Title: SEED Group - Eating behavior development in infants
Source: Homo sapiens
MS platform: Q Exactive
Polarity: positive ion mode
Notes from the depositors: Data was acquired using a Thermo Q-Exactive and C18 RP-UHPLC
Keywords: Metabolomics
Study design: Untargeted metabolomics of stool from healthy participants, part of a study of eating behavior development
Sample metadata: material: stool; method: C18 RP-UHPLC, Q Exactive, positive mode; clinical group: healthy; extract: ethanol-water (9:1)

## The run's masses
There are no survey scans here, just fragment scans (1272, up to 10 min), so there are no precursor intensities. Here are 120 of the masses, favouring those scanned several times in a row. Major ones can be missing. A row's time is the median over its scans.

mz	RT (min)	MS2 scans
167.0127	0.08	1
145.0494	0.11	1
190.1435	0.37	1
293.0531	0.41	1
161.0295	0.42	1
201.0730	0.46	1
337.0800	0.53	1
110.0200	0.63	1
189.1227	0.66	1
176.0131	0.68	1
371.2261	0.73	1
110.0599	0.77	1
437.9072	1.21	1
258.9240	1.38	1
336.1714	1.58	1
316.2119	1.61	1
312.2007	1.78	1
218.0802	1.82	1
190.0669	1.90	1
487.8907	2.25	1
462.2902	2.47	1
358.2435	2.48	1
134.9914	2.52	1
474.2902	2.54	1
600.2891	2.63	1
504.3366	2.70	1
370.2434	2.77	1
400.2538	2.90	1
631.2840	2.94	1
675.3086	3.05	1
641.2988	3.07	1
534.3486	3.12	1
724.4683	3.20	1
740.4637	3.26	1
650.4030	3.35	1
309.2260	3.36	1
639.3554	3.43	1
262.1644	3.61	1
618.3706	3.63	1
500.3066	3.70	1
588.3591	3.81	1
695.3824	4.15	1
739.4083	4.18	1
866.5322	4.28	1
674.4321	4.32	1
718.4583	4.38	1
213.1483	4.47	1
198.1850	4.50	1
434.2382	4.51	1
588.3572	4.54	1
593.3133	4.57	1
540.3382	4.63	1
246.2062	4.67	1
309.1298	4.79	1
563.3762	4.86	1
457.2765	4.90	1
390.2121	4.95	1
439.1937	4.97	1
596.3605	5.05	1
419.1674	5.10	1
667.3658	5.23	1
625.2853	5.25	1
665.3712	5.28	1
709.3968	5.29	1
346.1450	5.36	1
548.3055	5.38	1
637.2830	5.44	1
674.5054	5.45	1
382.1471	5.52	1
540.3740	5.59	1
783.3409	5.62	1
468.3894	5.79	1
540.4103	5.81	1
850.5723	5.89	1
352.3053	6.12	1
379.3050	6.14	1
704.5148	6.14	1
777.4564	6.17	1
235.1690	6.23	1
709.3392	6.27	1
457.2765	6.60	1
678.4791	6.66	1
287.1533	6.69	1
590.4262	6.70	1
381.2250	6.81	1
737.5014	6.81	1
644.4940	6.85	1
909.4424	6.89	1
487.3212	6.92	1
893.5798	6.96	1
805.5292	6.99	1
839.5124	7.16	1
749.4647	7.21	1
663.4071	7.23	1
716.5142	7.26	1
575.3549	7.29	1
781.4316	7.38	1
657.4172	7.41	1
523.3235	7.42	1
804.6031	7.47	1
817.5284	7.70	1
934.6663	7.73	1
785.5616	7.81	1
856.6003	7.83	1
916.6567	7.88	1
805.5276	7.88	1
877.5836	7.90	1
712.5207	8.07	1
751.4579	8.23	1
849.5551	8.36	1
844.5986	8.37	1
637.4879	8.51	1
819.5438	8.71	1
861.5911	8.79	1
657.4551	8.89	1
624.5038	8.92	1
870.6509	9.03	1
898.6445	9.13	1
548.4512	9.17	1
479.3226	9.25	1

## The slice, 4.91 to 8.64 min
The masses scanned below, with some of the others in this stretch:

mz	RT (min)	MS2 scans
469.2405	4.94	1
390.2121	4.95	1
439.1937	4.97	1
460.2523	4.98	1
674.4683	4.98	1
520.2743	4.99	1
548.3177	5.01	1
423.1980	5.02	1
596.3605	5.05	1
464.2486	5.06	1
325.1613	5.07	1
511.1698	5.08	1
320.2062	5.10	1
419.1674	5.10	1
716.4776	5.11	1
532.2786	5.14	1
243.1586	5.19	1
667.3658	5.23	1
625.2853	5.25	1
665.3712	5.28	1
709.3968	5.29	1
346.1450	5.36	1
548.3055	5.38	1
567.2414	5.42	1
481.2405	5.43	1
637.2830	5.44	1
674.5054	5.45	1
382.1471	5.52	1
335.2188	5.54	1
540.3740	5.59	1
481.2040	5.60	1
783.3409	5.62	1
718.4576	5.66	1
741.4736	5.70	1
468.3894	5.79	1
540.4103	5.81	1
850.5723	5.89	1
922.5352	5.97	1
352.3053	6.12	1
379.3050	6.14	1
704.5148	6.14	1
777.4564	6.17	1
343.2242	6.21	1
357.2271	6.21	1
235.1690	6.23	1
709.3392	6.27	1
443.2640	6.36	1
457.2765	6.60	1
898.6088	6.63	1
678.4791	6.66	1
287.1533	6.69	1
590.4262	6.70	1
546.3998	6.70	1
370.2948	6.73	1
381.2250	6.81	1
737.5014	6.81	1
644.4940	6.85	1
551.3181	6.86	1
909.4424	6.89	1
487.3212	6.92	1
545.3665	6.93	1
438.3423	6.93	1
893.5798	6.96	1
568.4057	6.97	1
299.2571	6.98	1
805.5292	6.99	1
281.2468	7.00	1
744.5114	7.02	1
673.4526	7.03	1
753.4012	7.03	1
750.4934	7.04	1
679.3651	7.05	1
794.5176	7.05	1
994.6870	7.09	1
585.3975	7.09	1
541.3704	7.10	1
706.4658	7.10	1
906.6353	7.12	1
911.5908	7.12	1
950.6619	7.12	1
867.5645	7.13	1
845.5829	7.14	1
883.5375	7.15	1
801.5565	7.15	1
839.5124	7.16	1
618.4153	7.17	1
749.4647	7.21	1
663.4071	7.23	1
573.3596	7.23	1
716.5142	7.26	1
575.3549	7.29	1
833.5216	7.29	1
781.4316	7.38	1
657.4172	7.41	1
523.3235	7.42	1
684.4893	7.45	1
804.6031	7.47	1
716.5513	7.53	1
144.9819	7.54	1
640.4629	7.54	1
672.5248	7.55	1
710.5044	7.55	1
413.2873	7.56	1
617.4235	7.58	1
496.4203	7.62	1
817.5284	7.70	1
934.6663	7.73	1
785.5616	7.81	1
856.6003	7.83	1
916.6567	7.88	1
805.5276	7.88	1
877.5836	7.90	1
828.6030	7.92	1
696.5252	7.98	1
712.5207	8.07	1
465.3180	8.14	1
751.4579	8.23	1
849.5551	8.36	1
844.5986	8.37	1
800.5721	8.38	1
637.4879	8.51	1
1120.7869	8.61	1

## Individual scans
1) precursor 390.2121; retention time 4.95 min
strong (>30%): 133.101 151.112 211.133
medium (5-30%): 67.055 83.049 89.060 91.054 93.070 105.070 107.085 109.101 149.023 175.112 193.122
Likely formula C18H28O8 ([M+NH4]+, ion C18H32NO8+). (p = 0.99). Likely class: Carboxylic acids and derivatives.
Peak assignments: m/z 211.133 C12H19O3+; m/z 193.122 C12H17O2+; m/z 175.112 C12H15O+; m/z 151.112 C10H15O+; m/z 149.023 C8H5O3+; m/z 109.101 C8H13+; m/z 107.085 C8H11+; m/z 105.070 C8H9+; m/z 93.070 C7H9+; m/z 91.054 C7H7+; m/z 89.060 C4H9O2+; m/z 83.049 C5H7O+; m/z 67.055 C5H7+

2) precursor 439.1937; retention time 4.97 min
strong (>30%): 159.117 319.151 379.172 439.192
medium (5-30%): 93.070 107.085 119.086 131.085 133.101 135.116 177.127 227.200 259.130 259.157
Likely formula C20H32O9 ([M+Na]+, ion C20H32NaO9+). (p = 0.97). Likely class: Carboxylic acids and derivatives.
Peak assignments: m/z 439.192 C20H32NaO9+ (precursor); m/z 379.172 C18H28NaO7+ (C2H4O2 lost); m/z 319.151 C16H24NaO5+; m/z 259.130 C14H20NaO3+; m/z 227.200 C14H27O2+; m/z 177.127 C12H17O+; m/z 159.117 C12H15+; m/z 135.116 C10H15+; m/z 131.085 C10H11+; m/z 119.086 C9H11+; m/z 107.085 C8H11+; m/z 93.070 C7H9+

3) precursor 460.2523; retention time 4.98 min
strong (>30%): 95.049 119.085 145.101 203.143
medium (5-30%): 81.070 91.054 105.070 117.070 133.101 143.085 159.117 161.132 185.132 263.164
Likely formula C22H34O9 ([M+NH4]+, ion C22H38NO9+). (p = 0.96).
Peak assignments: m/z 263.164 C16H23O3+; m/z 203.143 C14H19O+; m/z 185.132 C14H17+; m/z 161.132 C12H17+; m/z 159.117 C12H15+; m/z 145.101 C11H13+; m/z 143.085 C11H11+; m/z 119.085 C9H11+; m/z 117.070 C9H9+; m/z 105.070 C8H9+; m/z 95.049 C6H7O+; m/z 91.054 C7H7+; m/z 81.070 C6H9+

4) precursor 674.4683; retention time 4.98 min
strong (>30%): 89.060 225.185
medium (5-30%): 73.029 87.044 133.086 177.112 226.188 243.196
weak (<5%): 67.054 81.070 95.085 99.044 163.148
Likely formula C32H64O13 ([M+NH4]+, ion C32H68NO13+). (p = 0.98). Likely class: Fatty Acyls.
Peak assignments: m/z 243.196 C14H27O3+; m/z 225.185 C14H25O2+; m/z 177.112 C8H17O4+; m/z 163.148 C12H19+; m/z 95.085 C7H11+; m/z 89.060 C4H9O2+; m/z 87.044 C4H7O2+; m/z 81.070 C6H9+; m/z 73.029 C3H5O2+
Chance of each structure for C32H64O13 [M+NH4]+: 12% O=C(CCCCCCCCCCCO)OCCOCCOCCOCCOCCOCCOCCOCCOCCOCCO (in silico); 3% O=C(O)CCCCCCCCCCCOCCOCCOCCOCCOCCOCCOCCOCCOCCOCCO (in silico); 85% other

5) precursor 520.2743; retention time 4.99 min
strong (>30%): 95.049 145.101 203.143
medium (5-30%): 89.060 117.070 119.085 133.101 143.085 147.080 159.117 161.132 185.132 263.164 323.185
Likely formula C24H38O11 ([M+NH4]+, ion C24H42NO11+). (p = 0.93).
Peak assignments: m/z 323.185 C18H27O5+; m/z 263.164 C16H23O3+; m/z 203.143 C14H19O+; m/z 185.132 C14H17+; m/z 161.132 C12H17+; m/z 159.117 C12H15+; m/z 147.080 C10H11O+; m/z 145.101 C11H13+; m/z 143.085 C11H11+; m/z 119.085 C9H11+; m/z 117.070 C9H9+; m/z 95.049 C6H7O+; m/z 89.060 C4H9O2+

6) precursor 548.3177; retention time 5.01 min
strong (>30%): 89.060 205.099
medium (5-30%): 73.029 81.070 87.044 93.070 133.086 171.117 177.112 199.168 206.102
Fragments with one fitting formula: 171.117 C13H15+, 93.070 C7H9+, 89.060 C4H9O2+, 87.044 C4H7O2+, 81.070 C6H9+, 73.029 C3H5O2+. Candidate ion formulas, none certain: C28H47NNaO8+, score 0.16.

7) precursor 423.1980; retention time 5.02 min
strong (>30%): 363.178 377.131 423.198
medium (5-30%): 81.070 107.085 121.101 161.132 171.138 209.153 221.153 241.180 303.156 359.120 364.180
Likely formula C20H32O8 ([M+Na]+, ion C20H32NaO8+). (p = 0.97).
Peak assignments: m/z 423.198 C20H32NaO8+ (precursor); m/z 363.178 C18H28NaO6+ (C2H4O2 lost); m/z 303.156 C16H24NaO4+; m/z 241.180 C14H25O3+; m/z 221.153 C14H21O2+; m/z 209.153 C13H21O2+; m/z 171.138 C10H19O2+; m/z 161.132 C12H17+; m/z 121.101 C9H13+; m/z 107.085 C8H11+; m/z 81.070 C6H9+

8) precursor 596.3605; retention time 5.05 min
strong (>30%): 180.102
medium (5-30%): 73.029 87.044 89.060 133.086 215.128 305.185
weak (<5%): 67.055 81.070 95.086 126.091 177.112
Best ion formula, uncertain: C28H54NO12+. A better scan would help confirm this. (p = 0.63).
Peak assignments: m/z 215.128 C11H19O4+; m/z 180.102 C10H14NO2+; m/z 177.112 C8H17O4+; m/z 89.060 C4H9O2+; m/z 87.044 C4H7O2+; m/z 81.070 C6H9+; m/z 73.029 C3H5O2+

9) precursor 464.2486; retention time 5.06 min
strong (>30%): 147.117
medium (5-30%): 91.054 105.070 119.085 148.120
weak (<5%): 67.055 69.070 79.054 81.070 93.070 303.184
Likely formula C21H34O10 ([M+NH4]+, ion C21H38NO10+). (p = 0.95). Likely class: Carboxylic acids and derivatives.
Peak assignments: m/z 147.117 C11H15+; m/z 119.085 C9H11+; m/z 105.070 C8H9+; m/z 91.054 C7H7+; m/z 81.070 C6H9+; m/z 67.055 C5H7+

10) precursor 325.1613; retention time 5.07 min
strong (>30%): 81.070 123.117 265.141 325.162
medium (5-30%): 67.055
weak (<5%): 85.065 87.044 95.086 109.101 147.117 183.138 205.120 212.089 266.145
Likely formula C15H26O6 ([M+Na]+, ion C15H26NaO6+). (p = 0.99). Likely class: Carboxylic acids and derivatives.
Peak assignments: m/z 325.162 C15H26NaO6+ (precursor); m/z 265.141 C13H22NaO4+ (C2H4O2 lost); m/z 205.120 C11H18NaO2+; m/z 183.138 C11H19O2+; m/z 147.117 C11H15+; m/z 123.117 C9H15+; m/z 109.101 C8H13+; m/z 95.086 C7H11+; m/z 87.044 C4H7O2+; m/z 85.065 C5H9O+; m/z 81.070 C6H9+; m/z 67.055 C5H7+
Chance of each structure for C15H26O6 [M+Na]+: 5% (3,6-diacetyloxy-2,4-dimethylheptyl) acetate, CC(=O)OCC(C)C(OC(C)=O)C(C)CC(C)OC(C)=O; 4% [(3R,4S,6R)-4,6-diacetyloxy-7-methyloctan-3-yl] acetate, CCC(OC(C)=O)C(CC(OC(C)=O)C(C)C)OC(C)=O; 3% CCCCCC(OC(C)=O)C(CCOC(C)=O)OC(C)=O (in silico); 88% other

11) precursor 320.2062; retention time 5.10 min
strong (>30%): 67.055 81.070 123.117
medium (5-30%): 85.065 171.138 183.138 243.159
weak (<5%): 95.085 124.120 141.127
Appears at about the same time as scan 10, and the two masses fit one molecule, C15H26O6, as [M+Na]+ there and [M+NH4]+ here. So this ion is probably C15H30NO6+.
Peak assignments: m/z 243.159 C13H23O4+ (C2H7NO2 lost); m/z 183.138 C11H19O2+; m/z 171.138 C10H19O2+; m/z 141.127 C9H17O+; m/z 123.117 C9H15+; m/z 85.065 C5H9O+; m/z 81.070 C6H9+; m/z 67.055 C5H7+

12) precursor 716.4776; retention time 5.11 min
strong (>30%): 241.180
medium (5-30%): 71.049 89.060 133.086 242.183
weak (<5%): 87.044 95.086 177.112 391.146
Likely formula C34H66O14 ([M+NH4]+, ion C34H70NO14+). (p = 0.99).
Peak assignments: m/z 241.180 C14H25O3+; m/z 89.060 C4H9O2+; m/z 71.049 C4H7O+

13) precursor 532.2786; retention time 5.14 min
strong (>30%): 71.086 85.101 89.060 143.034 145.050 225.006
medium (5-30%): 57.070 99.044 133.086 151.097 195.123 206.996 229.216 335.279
Likely formula C22H42O11S ([M+NH4]+, ion C22H46NO11S+). (p = 0.95). Likely class: Fatty Acyls.
Peak assignments: m/z 335.279 C18H39O5+; m/z 229.216 C14H29O2+; m/z 225.006 C6H9O7S+; m/z 206.996 C6H7O6S+; m/z 195.123 C8H19O5+; m/z 151.097 C6H15O4+; m/z 145.050 C6H9O4+; m/z 143.034 C6H7O4+; m/z 99.044 C5H7O2+; m/z 89.060 C4H9O2+; m/z 85.101 C6H13+; m/z 71.086 C5H11+; m/z 57.070 C4H9+

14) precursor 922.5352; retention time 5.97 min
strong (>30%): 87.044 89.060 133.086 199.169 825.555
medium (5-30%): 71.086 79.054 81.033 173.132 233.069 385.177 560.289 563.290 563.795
Best ion formula, uncertain: C45H80NO18+. (p = 0.60).
Peak assignments: m/z 563.290 C23H47O15+; m/z 560.289 C23H46NO14+; m/z 199.169 C12H23O2+; m/z 173.132 C13H17+; m/z 89.060 C4H9O2+; m/z 87.044 C4H7O2+; m/z 81.033 C5H5O+; m/z 79.054 C6H7+; m/z 71.086 C5H11+

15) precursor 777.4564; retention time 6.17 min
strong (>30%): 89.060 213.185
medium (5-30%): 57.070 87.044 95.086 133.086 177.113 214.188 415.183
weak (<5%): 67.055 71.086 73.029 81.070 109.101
Fragments with one fitting formula: 95.086 C7H11+, 89.060 C4H9O2+, 87.044 C4H7O2+, 57.070 C4H9+.

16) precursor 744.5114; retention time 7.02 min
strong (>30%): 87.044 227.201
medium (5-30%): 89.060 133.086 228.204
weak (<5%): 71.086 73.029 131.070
[M+NH4]+ of C36H70O14; a weak lead is CCCCCCCCCCCC(=O)OCCOCCOCCOCCOCCOCCOCCOCCOCCOCCOCCOC(C)=O or something close to it. (p = 0.59). Likely class: Fatty Acyls.
Peak assignments: m/z 227.201 C14H27O2+; m/z 89.060 C4H9O2+; m/z 87.044 C4H7O2+

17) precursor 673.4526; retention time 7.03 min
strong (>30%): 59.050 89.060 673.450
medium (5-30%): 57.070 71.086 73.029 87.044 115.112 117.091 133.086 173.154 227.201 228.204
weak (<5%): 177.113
Best ion formula, uncertain: C34H66NaO11+. The call may need more than this one scan. (p = 0.67).
Peak assignments: m/z 673.450 C34H66NaO11+ (precursor); m/z 227.201 C14H27O2+; m/z 177.113 C8H17O4+; m/z 173.154 C10H21O2+; m/z 117.091 C6H13O2+; m/z 115.112 C7H15O+; m/z 89.060 C4H9O2+; m/z 87.044 C4H7O2+; m/z 73.029 C3H5O2+; m/z 71.086 C5H11+; m/z 59.050 C3H7O+; m/z 57.070 C4H9+
Chance of each structure for C34H66O11 [M+Na]+: 46% CCCCCCCCCCCCCCCCCC(=O)OCCOCCOCCOCCOCCOCCOCCOCC(=O)O; 54% other

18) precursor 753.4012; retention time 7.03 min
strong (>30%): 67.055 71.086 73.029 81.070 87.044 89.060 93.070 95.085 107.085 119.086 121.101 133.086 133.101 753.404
Fragments with one fitting formula: 121.101 C9H13+, 119.086 C9H11+, 107.085 C8H11+, 95.085 C7H11+, 93.070 C7H9+, 89.060 C4H9O2+, 87.044 C4H7O2+, 81.070 C6H9+, 73.029 C3H5O2+, 71.086 C5H11+, 67.055 C5H7+. Candidate ion formulas, none certain: C34H61N2O16+, score 0.28. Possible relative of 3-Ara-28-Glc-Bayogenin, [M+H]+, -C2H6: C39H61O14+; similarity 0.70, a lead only.

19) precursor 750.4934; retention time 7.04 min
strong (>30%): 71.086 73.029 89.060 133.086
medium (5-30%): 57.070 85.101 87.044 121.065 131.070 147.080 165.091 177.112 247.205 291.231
Fragments with one fitting formula: 131.070 C6H11O3+, 121.065 C8H9O+, 89.060 C4H9O2+, 87.044 C4H7O2+, 85.101 C6H13+, 73.029 C3H5O2+, 71.086 C5H11+, 57.070 C4H9+.

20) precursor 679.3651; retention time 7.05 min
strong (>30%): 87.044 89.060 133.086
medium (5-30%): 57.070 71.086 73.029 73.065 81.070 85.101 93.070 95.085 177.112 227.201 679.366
Fragments with one fitting formula: 95.085 C7H11+, 93.070 C7H9+, 89.060 C4H9O2+, 87.044 C4H7O2+, 85.101 C6H13+, 81.070 C6H9+, 73.065 C4H9O+, 73.029 C3H5O2+, 71.086 C5H11+, 57.070 C4H9+. Candidate ion formulas, none certain: C31H55N2O14+, score 0.26.

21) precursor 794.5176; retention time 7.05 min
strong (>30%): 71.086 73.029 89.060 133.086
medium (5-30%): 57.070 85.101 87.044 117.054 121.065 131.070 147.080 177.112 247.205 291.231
Fragments with one fitting formula: 131.070 C6H11O3+, 121.065 C8H9O+, 117.054 C5H9O3+, 89.060 C4H9O2+, 87.044 C4H7O2+, 85.101 C6H13+, 73.029 C3H5O2+, 71.086 C5H11+, 57.070 C4H9+.

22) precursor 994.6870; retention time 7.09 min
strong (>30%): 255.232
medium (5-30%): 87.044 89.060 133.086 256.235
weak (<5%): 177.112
[M+NH4]+ of C48H96O19; a weak lead is CCCCCCCCCCCCCC(=O)OCCOCCOCCOCCOCCOCCOCCOCCOCCOCCOCCOCCOCCOCCOCCOCCOCCO or something close to it. (p = 0.69).
Peak assignments: m/z 255.232 C16H31O2+; m/z 89.060 C4H9O2+; m/z 87.044 C4H7O2+

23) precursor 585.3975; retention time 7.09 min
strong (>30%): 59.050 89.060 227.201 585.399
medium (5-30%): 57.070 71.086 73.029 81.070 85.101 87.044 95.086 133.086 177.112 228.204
Best ion formula, uncertain: C30H58NaO9+. The call may need more than this one scan. (p = 0.54).
Peak assignments: m/z 585.399 C30H58NaO9+ (precursor); m/z 227.201 C14H27O2+; m/z 177.112 C8H17O4+; m/z 95.086 C7H11+; m/z 89.060 C4H9O2+; m/z 87.044 C4H7O2+; m/z 85.101 C6H13+; m/z 81.070 C6H9+; m/z 73.029 C3H5O2+; m/z 71.086 C5H11+; m/z 59.050 C3H7O+; m/z 57.070 C4H9+
Chance of each structure for C30H58O9 [M+Na]+: 29% CCCCCCCCCCCCCCCCCC(=O)OCCOCCOCCOCCOCCOCC(=O)O; 71% other

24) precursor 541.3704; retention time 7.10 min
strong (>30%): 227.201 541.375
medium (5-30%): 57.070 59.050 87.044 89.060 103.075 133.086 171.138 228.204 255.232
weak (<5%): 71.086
Fragments with one fitting formula: 171.138 C10H19O2+, 103.075 C5H11O2+, 89.060 C4H9O2+, 87.044 C4H7O2+, 59.050 C3H7O+, 57.070 C4H9+. Candidate ion formulas, none certain: C28H54NaO8+, score 0.19; C34H53O3S+, score 0.09.

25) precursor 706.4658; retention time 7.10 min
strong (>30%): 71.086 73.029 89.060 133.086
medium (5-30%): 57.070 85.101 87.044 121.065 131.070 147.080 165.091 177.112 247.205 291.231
Candidate ion formulas, none certain: C36H69NO10P+, score 0.57. Assuming C36H69NO10P+: fragment formulas: 291.231 C19H31O2+, 247.205 C17H27O+, 165.091 C10H13O2+, 147.080 C10H11O+, 131.070 C6H11O3+, 121.065 C8H9O+, 87.044 C4H7O2+, 85.101 C6H13+, 73.029 C3H5O2+, 71.086 C5H11+, 57.070 C4H9+.

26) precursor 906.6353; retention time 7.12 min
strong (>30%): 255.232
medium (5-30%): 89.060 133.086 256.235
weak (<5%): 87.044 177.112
[M+NH4]+ of C44H88O17; probably CCCCCCCCCCCCCC(=O)OCCOCCOCCOCCOCCOCCOCCOCCOCCOCCOCCOCCOCCOCCOCCO or a near isomer. (p = 0.77). Likely class: Fatty Acyls.
Peak assignments: m/z 255.232 C16H31O2+; m/z 89.060 C4H9O2+; m/z 87.044 C4H7O2+

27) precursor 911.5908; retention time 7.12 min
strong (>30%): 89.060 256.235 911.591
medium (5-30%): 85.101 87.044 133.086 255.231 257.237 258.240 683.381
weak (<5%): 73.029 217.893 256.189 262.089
Elutes with scan 26, and the two masses fit one molecule, C44H88O17, as [M+NH4]+ there and [M+Na]+ here. [M+Na]+ of C44H88O17; probably CCCCCCCCCCCCCC(=O)OCCOCCOCCOCCOCCOCCOCCOCCOCCOCCOCCOCCOCCOCCOCCO or a near isomer. (p = 0.73). Likely class: Fatty Acyls. This ion alone may not settle the call.
Peak assignments: m/z 911.591 C44H88NaO17+ (precursor); m/z 683.381 C30H60NaO15+; m/z 255.231 C16H31O2+; m/z 89.060 C4H9O2+; m/z 87.044 C4H7O2+; m/z 85.101 C6H13+; m/z 73.029 C3H5O2+

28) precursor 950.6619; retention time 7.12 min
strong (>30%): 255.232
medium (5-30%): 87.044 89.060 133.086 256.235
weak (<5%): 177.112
[M+NH4]+ of C46H92O18; probably CCCCCCCCCCCCCC(=O)OCCOCCOCCOCCOCCOCCOCCOCCOCCOCCOCCOCCOCCOCCOCCOCCO or a near isomer. (p = 0.75). Likely class: Fatty Acyls.
Peak assignments: m/z 255.232 C16H31O2+; m/z 177.112 C8H17O4+; m/z 89.060 C4H9O2+; m/z 87.044 C4H7O2+

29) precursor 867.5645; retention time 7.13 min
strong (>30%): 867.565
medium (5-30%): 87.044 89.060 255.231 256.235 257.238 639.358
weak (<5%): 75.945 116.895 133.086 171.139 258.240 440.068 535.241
[M+Na]+ of C42H84O16; a weak lead is CCCCCCCCCCCCCC(=O)OCCOCCOCCOCCOCCOCCOCCOCCOCCOCCOCCOCCOCCOCCO or something close to it. This ion alone may not settle the call. (p = 0.56).
Peak assignments: m/z 867.565 C42H84NaO16+ (precursor); m/z 639.358 C28H56NaO14+; m/z 255.231 C16H31O2+; m/z 89.060 C4H9O2+; m/z 87.044 C4H7O2+

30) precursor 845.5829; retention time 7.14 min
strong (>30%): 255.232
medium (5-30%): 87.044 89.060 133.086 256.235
Comes out with scan 29, and together they fit one molecule, C42H84O16, as [M+Na]+ there and [M+H]+ here. [M+H]+ of C42H84O16; a weak lead is CCCCCCCCCCCCCC(=O)OCCOCCOCCOCCOCCOCCOCCOCCOCCOCCOCCOCCOCCOCCO or something close to it. (p = 0.60).
Peak assignments: m/z 255.232 C16H31O2+; m/z 89.060 C4H9O2+; m/z 87.044 C4H7O2+

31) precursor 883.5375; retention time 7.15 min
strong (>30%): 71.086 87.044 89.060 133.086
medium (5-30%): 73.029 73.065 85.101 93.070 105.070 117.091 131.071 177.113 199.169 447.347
Elutes with scan 29, and the two masses fit one molecule, C42H84O16, as [M+Na]+ there and [M+K]+ here. [M+K]+ of C42H84O16; a weak lead is CCCCCCCCCCCCCC(=O)OCCOCCOCCOCCOCCOCCOCCOCCOCCOCCOCCOCCOCCOCCO or something close to it. This ion alone may not settle the call. (p = 0.52).
Peak assignments: m/z 447.347 C28H47O4+; m/z 199.169 C12H23O2+; m/z 177.113 C8H17O4+; m/z 131.071 C6H11O3+; m/z 117.091 C6H13O2+; m/z 105.070 C8H9+; m/z 93.070 C7H9+; m/z 89.060 C4H9O2+; m/z 87.044 C4H7O2+; m/z 85.101 C6H13+; m/z 73.065 C4H9O+; m/z 73.029 C3H5O2+; m/z 71.086 C5H11+

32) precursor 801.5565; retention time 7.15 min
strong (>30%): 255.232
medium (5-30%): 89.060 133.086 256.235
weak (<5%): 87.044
[M+H]+ of C40H80O15; probably CCCCCCCCCCCCCC(=O)OCCOCCOCCOCCOCCOCCOCCOCCOCCOCCOCCOCCOCCO or a near isomer. (p = 0.75).
Peak assignments: m/z 255.232 C16H31O2+; m/z 89.060 C4H9O2+

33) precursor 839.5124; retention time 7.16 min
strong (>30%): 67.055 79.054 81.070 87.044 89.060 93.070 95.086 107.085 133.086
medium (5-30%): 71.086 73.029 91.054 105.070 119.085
Appears at about the same time as scan 32, and the two masses fit one molecule, C40H80O15, as [M+H]+ there and [M+K]+ here. [M+K]+ of C40H80O15; a weak lead is CCCCCCCCCCCCCC(=O)OCCOCCOCCOCCOCCOCCOCCOCCOCCOCCOCCOCCOCCO or something close to it. This ion alone may not settle the call. (p = 0.64).
Peak assignments: m/z 119.085 C9H11+; m/z 107.085 C8H11+; m/z 105.070 C8H9+; m/z 95.086 C7H11+; m/z 93.070 C7H9+; m/z 91.054 C7H7+; m/z 89.060 C4H9O2+; m/z 87.044 C4H7O2+; m/z 81.070 C6H9+; m/z 79.054 C6H7+; m/z 73.029 C3H5O2+; m/z 71.086 C5H11+; m/z 67.055 C5H7+

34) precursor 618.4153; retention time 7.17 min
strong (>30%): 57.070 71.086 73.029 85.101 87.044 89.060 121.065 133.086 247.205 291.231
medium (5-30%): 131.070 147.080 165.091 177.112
Fragments with one fitting formula: 131.070 C6H11O3+, 121.065 C8H9O+, 89.060 C4H9O2+, 87.044 C4H7O2+, 85.101 C6H13+, 73.029 C3H5O2+, 71.086 C5H11+, 57.070 C4H9+.

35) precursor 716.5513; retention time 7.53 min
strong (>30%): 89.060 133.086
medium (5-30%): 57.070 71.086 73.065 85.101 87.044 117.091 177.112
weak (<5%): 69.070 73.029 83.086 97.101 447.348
[M+NH4]+ of C36H74O12; a weak lead is CCCCCCCCCCCCCCOCCOCCOCCOCCOCCOCCOCCOCCOCCOCCOCCO or something close to it. (p = 0.56). Likely class: Organooxygen compounds.
Peak assignments: m/z 177.112 C8H17O4+; m/z 117.091 C6H13O2+; m/z 97.101 C7H13+; m/z 89.060 C4H9O2+; m/z 87.044 C4H7O2+; m/z 85.101 C6H13+; m/z 83.086 C6H11+; m/z 73.065 C4H9O+; m/z 71.086 C5H11+; m/z 57.070 C4H9+

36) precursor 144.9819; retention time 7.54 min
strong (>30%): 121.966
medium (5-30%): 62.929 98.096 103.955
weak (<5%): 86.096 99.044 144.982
Likely inorganic or metal-containing ion. (p = 0.80)

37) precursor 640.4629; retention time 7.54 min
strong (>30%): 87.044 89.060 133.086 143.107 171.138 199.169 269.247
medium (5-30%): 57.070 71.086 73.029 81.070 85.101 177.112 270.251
[M+NH4]+ of C32H62O11; a weak lead is CCCCCCCCCC(=O)OCCOCCOCCOCCOCCOCCOCCOCCOC(=O)CCCCC or something close to it. (p = 0.51). Likely class: Fatty Acyls.
Peak assignments: m/z 269.247 C17H33O2+; m/z 199.169 C12H23O2+; m/z 177.112 C8H17O4+; m/z 171.138 C10H19O2+; m/z 143.107 C8H15O2+; m/z 89.060 C4H9O2+; m/z 87.044 C4H7O2+; m/z 85.101 C6H13+; m/z 81.070 C6H9+; m/z 73.029 C3H5O2+; m/z 71.086 C5H11+; m/z 57.070 C4H9+
Chance of each structure for C32H62O11 [M+NH4]+: 39% CCCCCCCCCC(=O)OCCOCCOCCOCCOCCOCCOCCOCCOC(=O)CCCCC; 61% other

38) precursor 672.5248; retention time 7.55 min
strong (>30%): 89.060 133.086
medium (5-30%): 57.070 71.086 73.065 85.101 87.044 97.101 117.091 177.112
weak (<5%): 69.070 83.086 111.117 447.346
[M+NH4]+ of C34H70O11; a weak lead is CCCCCCCCCCCCCCOCCOCCOCCOCCOCCOCCOCCOCCOCCOCCO or something close to it. (p = 0.60). Likely class: Organooxygen compounds.
Peak assignments: m/z 177.112 C8H17O4+; m/z 117.091 C6H13O2+; m/z 97.101 C7H13+; m/z 89.060 C4H9O2+; m/z 87.044 C4H7O2+; m/z 85.101 C6H13+; m/z 83.086 C6H11+; m/z 73.065 C4H9O+; m/z 71.086 C5H11+; m/z 69.070 C5H9+; m/z 57.070 C4H9+

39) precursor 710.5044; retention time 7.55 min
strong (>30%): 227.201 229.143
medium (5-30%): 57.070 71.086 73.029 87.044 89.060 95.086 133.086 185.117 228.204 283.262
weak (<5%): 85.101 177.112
Likely formula C36H68O12 ([M+NH4]+, ion C36H72NO12+). (p = 0.87).
Peak assignments: m/z 283.262 C18H35O2+; m/z 229.143 C12H21O4+; m/z 227.201 C14H27O2+; m/z 185.117 C10H17O3+; m/z 177.112 C8H17O4+; m/z 95.086 C7H11+; m/z 89.060 C4H9O2+; m/z 87.044 C4H7O2+; m/z 73.029 C3H5O2+; m/z 71.086 C5H11+; m/z 57.070 C4H9+
Chance of each structure for C36H68O12 [M+NH4]+: 18% CCCCCCCCCCCC(=O)OCCOCCOCCOCCOCCOCCOCCOC(=O)CCCCCCCCC(=O)O (in silico); 82% other

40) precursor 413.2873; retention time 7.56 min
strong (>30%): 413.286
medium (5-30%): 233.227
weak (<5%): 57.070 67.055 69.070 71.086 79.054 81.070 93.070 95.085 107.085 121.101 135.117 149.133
Fragments with one fitting formula: 149.133 C11H17+, 135.117 C10H15+, 121.101 C9H13+, 107.085 C8H11+, 95.085 C7H11+, 93.070 C7H9+, 81.070 C6H9+, 79.054 C6H7+, 71.086 C5H11+, 69.070 C5H9+, 67.055 C5H7+, 57.070 C4H9+.

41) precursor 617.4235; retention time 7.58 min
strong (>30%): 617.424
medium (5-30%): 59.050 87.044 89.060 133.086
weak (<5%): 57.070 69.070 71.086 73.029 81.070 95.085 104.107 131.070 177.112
Likely formula C31H62O10 ([M+Na]+, ion C31H62NaO10+). This ion alone may not settle the call. (p = 0.74).
Peak assignments: m/z 617.424 C31H62NaO10+ (precursor); m/z 177.112 C8H17O4+; m/z 131.070 C6H11O3+; m/z 95.085 C7H11+; m/z 89.060 C4H9O2+; m/z 87.044 C4H7O2+; m/z 81.070 C6H9+; m/z 73.029 C3H5O2+; m/z 71.086 C5H11+; m/z 69.070 C5H9+; m/z 59.050 C3H7O+; m/z 57.070 C4H9+

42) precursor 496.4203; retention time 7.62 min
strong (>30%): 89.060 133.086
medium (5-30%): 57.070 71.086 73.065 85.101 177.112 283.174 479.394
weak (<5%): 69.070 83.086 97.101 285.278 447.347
[M+NH4]+ of C26H54O7; a weak lead is 3,6,9,12,15,18-Hexaoxadotriacontan-1-ol, CCCCCCCCCCCCCCOCCOCCOCCOCCOCCOCCO or something close to it. (p = 0.58). Likely class: Organooxygen compounds.
Peak assignments: m/z 479.394 C26H55O7+ (NH3 lost); m/z 283.174 C12H27O7+; m/z 97.101 C7H13+; m/z 85.101 C6H13+; m/z 73.065 C4H9O+; m/z 71.086 C5H11+; m/z 57.070 C4H9+

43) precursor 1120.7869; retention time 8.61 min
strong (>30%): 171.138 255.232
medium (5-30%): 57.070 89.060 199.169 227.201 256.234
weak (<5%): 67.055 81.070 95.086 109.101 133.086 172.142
Fragments with one fitting formula: 171.138 C10H19O2+, 89.060 C4H9O2+, 57.070 C4H9+.

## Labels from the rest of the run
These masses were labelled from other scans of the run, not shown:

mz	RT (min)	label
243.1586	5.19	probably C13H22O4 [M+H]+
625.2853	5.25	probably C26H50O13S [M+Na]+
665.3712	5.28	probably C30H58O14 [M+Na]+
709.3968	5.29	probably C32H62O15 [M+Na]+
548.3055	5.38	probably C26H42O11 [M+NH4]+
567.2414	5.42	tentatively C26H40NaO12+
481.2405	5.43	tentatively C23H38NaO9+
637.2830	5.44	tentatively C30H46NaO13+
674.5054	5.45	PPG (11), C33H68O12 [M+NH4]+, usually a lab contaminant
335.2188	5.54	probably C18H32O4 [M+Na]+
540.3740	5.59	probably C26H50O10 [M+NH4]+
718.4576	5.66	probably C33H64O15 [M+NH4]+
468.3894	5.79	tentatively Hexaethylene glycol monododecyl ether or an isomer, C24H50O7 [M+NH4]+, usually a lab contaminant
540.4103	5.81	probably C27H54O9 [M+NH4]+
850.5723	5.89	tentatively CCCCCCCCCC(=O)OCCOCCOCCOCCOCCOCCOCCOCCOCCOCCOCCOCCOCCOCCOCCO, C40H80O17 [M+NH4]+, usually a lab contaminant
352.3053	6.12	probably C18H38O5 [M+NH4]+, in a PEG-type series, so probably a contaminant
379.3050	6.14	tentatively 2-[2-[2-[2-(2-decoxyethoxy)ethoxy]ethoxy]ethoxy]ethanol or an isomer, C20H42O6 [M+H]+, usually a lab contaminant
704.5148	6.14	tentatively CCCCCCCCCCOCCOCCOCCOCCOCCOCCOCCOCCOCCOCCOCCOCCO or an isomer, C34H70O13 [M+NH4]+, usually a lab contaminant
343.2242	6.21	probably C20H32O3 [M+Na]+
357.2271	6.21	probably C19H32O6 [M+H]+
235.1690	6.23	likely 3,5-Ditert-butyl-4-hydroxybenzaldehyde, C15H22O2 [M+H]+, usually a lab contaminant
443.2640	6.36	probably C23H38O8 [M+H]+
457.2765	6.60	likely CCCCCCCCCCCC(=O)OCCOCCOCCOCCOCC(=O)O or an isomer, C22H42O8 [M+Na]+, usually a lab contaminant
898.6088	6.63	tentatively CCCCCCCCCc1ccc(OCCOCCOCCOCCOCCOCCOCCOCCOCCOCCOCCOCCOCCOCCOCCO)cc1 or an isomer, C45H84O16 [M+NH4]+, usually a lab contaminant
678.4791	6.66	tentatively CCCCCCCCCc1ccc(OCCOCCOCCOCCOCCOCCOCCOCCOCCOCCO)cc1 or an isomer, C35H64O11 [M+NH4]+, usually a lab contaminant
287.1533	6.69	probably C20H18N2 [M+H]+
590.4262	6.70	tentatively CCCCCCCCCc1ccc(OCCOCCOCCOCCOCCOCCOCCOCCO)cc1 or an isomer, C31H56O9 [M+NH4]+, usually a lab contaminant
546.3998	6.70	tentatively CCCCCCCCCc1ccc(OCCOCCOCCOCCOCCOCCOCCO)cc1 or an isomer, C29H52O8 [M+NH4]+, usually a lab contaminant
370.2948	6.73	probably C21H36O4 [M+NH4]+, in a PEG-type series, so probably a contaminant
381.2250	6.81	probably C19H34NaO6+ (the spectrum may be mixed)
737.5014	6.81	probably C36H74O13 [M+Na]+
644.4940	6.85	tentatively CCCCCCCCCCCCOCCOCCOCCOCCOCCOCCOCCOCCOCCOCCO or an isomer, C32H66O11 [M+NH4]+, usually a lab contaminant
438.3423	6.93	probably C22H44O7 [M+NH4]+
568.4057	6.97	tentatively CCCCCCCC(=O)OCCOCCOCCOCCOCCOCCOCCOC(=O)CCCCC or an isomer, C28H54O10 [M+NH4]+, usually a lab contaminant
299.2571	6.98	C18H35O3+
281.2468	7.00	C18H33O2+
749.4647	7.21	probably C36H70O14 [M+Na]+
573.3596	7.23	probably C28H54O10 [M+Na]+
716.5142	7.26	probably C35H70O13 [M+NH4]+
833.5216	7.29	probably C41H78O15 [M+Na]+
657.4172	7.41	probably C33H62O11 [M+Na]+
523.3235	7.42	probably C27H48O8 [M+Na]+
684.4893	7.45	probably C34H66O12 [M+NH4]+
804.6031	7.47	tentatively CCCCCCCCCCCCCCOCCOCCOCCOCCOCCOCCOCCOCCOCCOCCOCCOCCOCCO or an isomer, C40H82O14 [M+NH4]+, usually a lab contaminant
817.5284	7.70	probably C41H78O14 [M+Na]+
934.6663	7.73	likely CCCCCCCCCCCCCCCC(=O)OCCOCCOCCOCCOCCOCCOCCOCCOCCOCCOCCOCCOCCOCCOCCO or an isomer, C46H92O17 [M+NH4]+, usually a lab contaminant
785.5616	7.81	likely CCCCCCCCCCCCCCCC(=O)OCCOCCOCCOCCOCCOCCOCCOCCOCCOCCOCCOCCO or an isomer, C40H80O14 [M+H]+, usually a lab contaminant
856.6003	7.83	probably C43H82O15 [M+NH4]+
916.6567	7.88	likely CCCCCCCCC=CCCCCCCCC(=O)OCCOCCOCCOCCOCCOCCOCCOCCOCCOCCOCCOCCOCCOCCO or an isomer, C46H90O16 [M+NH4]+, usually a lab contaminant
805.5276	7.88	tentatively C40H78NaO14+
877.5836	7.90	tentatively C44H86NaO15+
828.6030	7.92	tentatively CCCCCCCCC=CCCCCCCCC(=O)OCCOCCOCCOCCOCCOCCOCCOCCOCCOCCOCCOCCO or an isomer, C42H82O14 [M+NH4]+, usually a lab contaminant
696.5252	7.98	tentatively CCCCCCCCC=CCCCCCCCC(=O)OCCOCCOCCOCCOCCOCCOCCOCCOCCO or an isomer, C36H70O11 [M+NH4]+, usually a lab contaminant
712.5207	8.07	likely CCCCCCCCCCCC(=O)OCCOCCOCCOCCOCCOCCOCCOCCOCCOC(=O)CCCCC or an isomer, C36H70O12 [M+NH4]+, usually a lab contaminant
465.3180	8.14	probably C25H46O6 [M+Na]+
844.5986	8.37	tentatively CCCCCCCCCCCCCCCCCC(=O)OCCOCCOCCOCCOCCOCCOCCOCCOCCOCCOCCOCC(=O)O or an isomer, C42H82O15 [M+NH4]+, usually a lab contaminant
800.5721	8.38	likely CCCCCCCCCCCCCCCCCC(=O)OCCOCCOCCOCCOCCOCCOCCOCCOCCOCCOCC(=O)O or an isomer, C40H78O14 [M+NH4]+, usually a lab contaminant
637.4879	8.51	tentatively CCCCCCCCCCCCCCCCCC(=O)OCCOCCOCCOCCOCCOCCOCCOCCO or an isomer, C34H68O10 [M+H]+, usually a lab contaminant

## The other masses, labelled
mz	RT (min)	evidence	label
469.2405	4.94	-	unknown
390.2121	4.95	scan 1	probably C18H28O8 [M+NH4]+
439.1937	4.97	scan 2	probably C20H32O9 [M+Na]+
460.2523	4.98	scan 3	probably C22H34O9 [M+NH4]+
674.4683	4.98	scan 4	probably C32H64O13 [M+NH4]+
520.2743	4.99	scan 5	probably C24H38O11 [M+NH4]+
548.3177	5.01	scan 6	unknown
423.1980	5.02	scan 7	probably C20H32O8 [M+Na]+
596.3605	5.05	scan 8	tentatively C28H54NO12+
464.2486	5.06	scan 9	probably C21H34O10 [M+NH4]+
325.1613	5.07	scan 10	probably C15H26O6 [M+Na]+
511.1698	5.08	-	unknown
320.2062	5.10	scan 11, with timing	probably [M+NH4]+ of the molecule that gives 325.1613 (C15H26O6)
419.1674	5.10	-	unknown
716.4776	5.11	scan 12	probably C34H66O14 [M+NH4]+
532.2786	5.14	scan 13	probably C22H42O11S [M+NH4]+
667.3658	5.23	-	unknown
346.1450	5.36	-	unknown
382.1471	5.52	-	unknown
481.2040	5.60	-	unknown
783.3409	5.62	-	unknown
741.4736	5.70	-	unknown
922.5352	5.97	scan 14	tentatively C45H80NO18+
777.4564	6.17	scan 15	unknown
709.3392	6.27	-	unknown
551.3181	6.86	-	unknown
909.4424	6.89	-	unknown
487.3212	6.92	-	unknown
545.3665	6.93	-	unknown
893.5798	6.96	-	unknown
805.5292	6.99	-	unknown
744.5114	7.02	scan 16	tentatively CCCCCCCCCCCC(=O)OCCOCCOCCOCCOCCOCCOCCOCCOCCOCCOCCOC(C)=O or an isomer, C36H70O14 [M+NH4]+, usually a lab contaminant
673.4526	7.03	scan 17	tentatively C34H66NaO11+
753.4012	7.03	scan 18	unknown
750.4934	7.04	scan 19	unknown
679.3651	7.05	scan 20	unknown
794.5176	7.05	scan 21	unknown
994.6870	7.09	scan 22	tentatively CCCCCCCCCCCCCC(=O)OCCOCCOCCOCCOCCOCCOCCOCCOCCOCCOCCOCCOCCOCCOCCOCCOCCO or an isomer, C48H96O19 [M+NH4]+, usually a lab contaminant
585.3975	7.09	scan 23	tentatively C30H58NaO9+
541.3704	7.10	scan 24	unknown
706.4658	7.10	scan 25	unknown
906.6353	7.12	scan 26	likely CCCCCCCCCCCCCC(=O)OCCOCCOCCOCCOCCOCCOCCOCCOCCOCCOCCOCCOCCOCCOCCO or an isomer, C44H88O17 [M+NH4]+, usually a lab contaminant
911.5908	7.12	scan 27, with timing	probably [M+Na]+ of the molecule that gives 906.6353 (C44H88O17), usually a lab contaminant
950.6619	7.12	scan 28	likely CCCCCCCCCCCCCC(=O)OCCOCCOCCOCCOCCOCCOCCOCCOCCOCCOCCOCCOCCOCCOCCOCCO or an isomer, C46H92O18 [M+NH4]+, usually a lab contaminant
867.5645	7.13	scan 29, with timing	probably [M+Na]+ of the molecule that gives 845.5829 (C42H84O16), usually a lab contaminant
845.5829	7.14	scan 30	tentatively CCCCCCCCCCCCCC(=O)OCCOCCOCCOCCOCCOCCOCCOCCOCCOCCOCCOCCOCCOCCO or an isomer, C42H84O16 [M+H]+, usually a lab contaminant
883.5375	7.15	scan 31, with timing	probably [M+K]+ of the molecule that gives 845.5829 (C42H84O16), usually a lab contaminant
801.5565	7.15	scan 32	likely CCCCCCCCCCCCCC(=O)OCCOCCOCCOCCOCCOCCOCCOCCOCCOCCOCCOCCOCCO or an isomer, C40H80O15 [M+H]+, usually a lab contaminant
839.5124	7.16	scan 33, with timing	probably [M+K]+ of the molecule that gives 801.5565 (C40H80O15), usually a lab contaminant
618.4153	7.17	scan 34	unknown
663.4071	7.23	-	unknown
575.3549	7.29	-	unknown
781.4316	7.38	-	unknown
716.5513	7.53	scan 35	tentatively CCCCCCCCCCCCCCOCCOCCOCCOCCOCCOCCOCCOCCOCCOCCOCCO or an isomer, C36H74O12 [M+NH4]+, usually a lab contaminant
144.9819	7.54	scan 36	probably an inorganic or metal-containing ion
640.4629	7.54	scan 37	tentatively CCCCCCCCCC(=O)OCCOCCOCCOCCOCCOCCOCCOCCOC(=O)CCCCC or an isomer, C32H62O11 [M+NH4]+, usually a lab contaminant
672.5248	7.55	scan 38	tentatively CCCCCCCCCCCCCCOCCOCCOCCOCCOCCOCCOCCOCCOCCOCCO or an isomer, C34H70O11 [M+NH4]+, usually a lab contaminant
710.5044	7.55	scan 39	probably C36H68O12 [M+NH4]+
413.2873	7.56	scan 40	unknown
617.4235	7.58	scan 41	probably C31H62O10 [M+Na]+
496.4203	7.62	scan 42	tentatively 3,6,9,12,15,18-Hexaoxadotriacontan-1-ol or an isomer, C26H54O7 [M+NH4]+, usually a lab contaminant
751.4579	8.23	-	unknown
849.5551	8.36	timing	probably [M+Na]+ of the molecule that gives 844.5986 (C42H82O15), usually a lab contaminant
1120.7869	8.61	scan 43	unknown

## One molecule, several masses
- At 5.07 min, 2 masses probably come from one molecule, C15H26O6: 325.1613 [M+Na]+ and 320.2062 [M+NH4]+.
- At 7.12 min, 2 masses probably come from one molecule, likely CCCCCCCCCCCCCC(=O)OCCOCCOCCOCCOCCOCCOCCOCCOCCOCCOCCOCCOCCOCCOCCO or an isomer (C44H88O17), usually a lab contaminant: 906.6353 [M+NH4]+ and 911.5908 [M+Na]+.
- At 7.14 min, 3 masses probably come from one molecule, tentatively CCCCCCCCCCCCCC(=O)OCCOCCOCCOCCOCCOCCOCCOCCOCCOCCOCCOCCOCCOCCO or an isomer (C42H84O16), usually a lab contaminant: 845.5829 [M+H]+, 867.5645 [M+Na]+ and 883.5375 [M+K]+.
- At 7.15 min, 2 masses probably come from one molecule, likely CCCCCCCCCCCCCC(=O)OCCOCCOCCOCCOCCOCCOCCOCCOCCOCCOCCOCCOCCO or an isomer (C40H80O15), usually a lab contaminant: 801.5565 [M+H]+ and 839.5124 [M+K]+.
- At 8.37 min, 2 masses probably come from one molecule, tentatively CCCCCCCCCCCCCCCCCC(=O)OCCOCCOCCOCCOCCOCCOCCOCCOCCOCCOCCOCC(=O)O or an isomer (C42H82O15), usually a lab contaminant: 844.5986 [M+NH4]+ and 849.5551 [M+Na]+.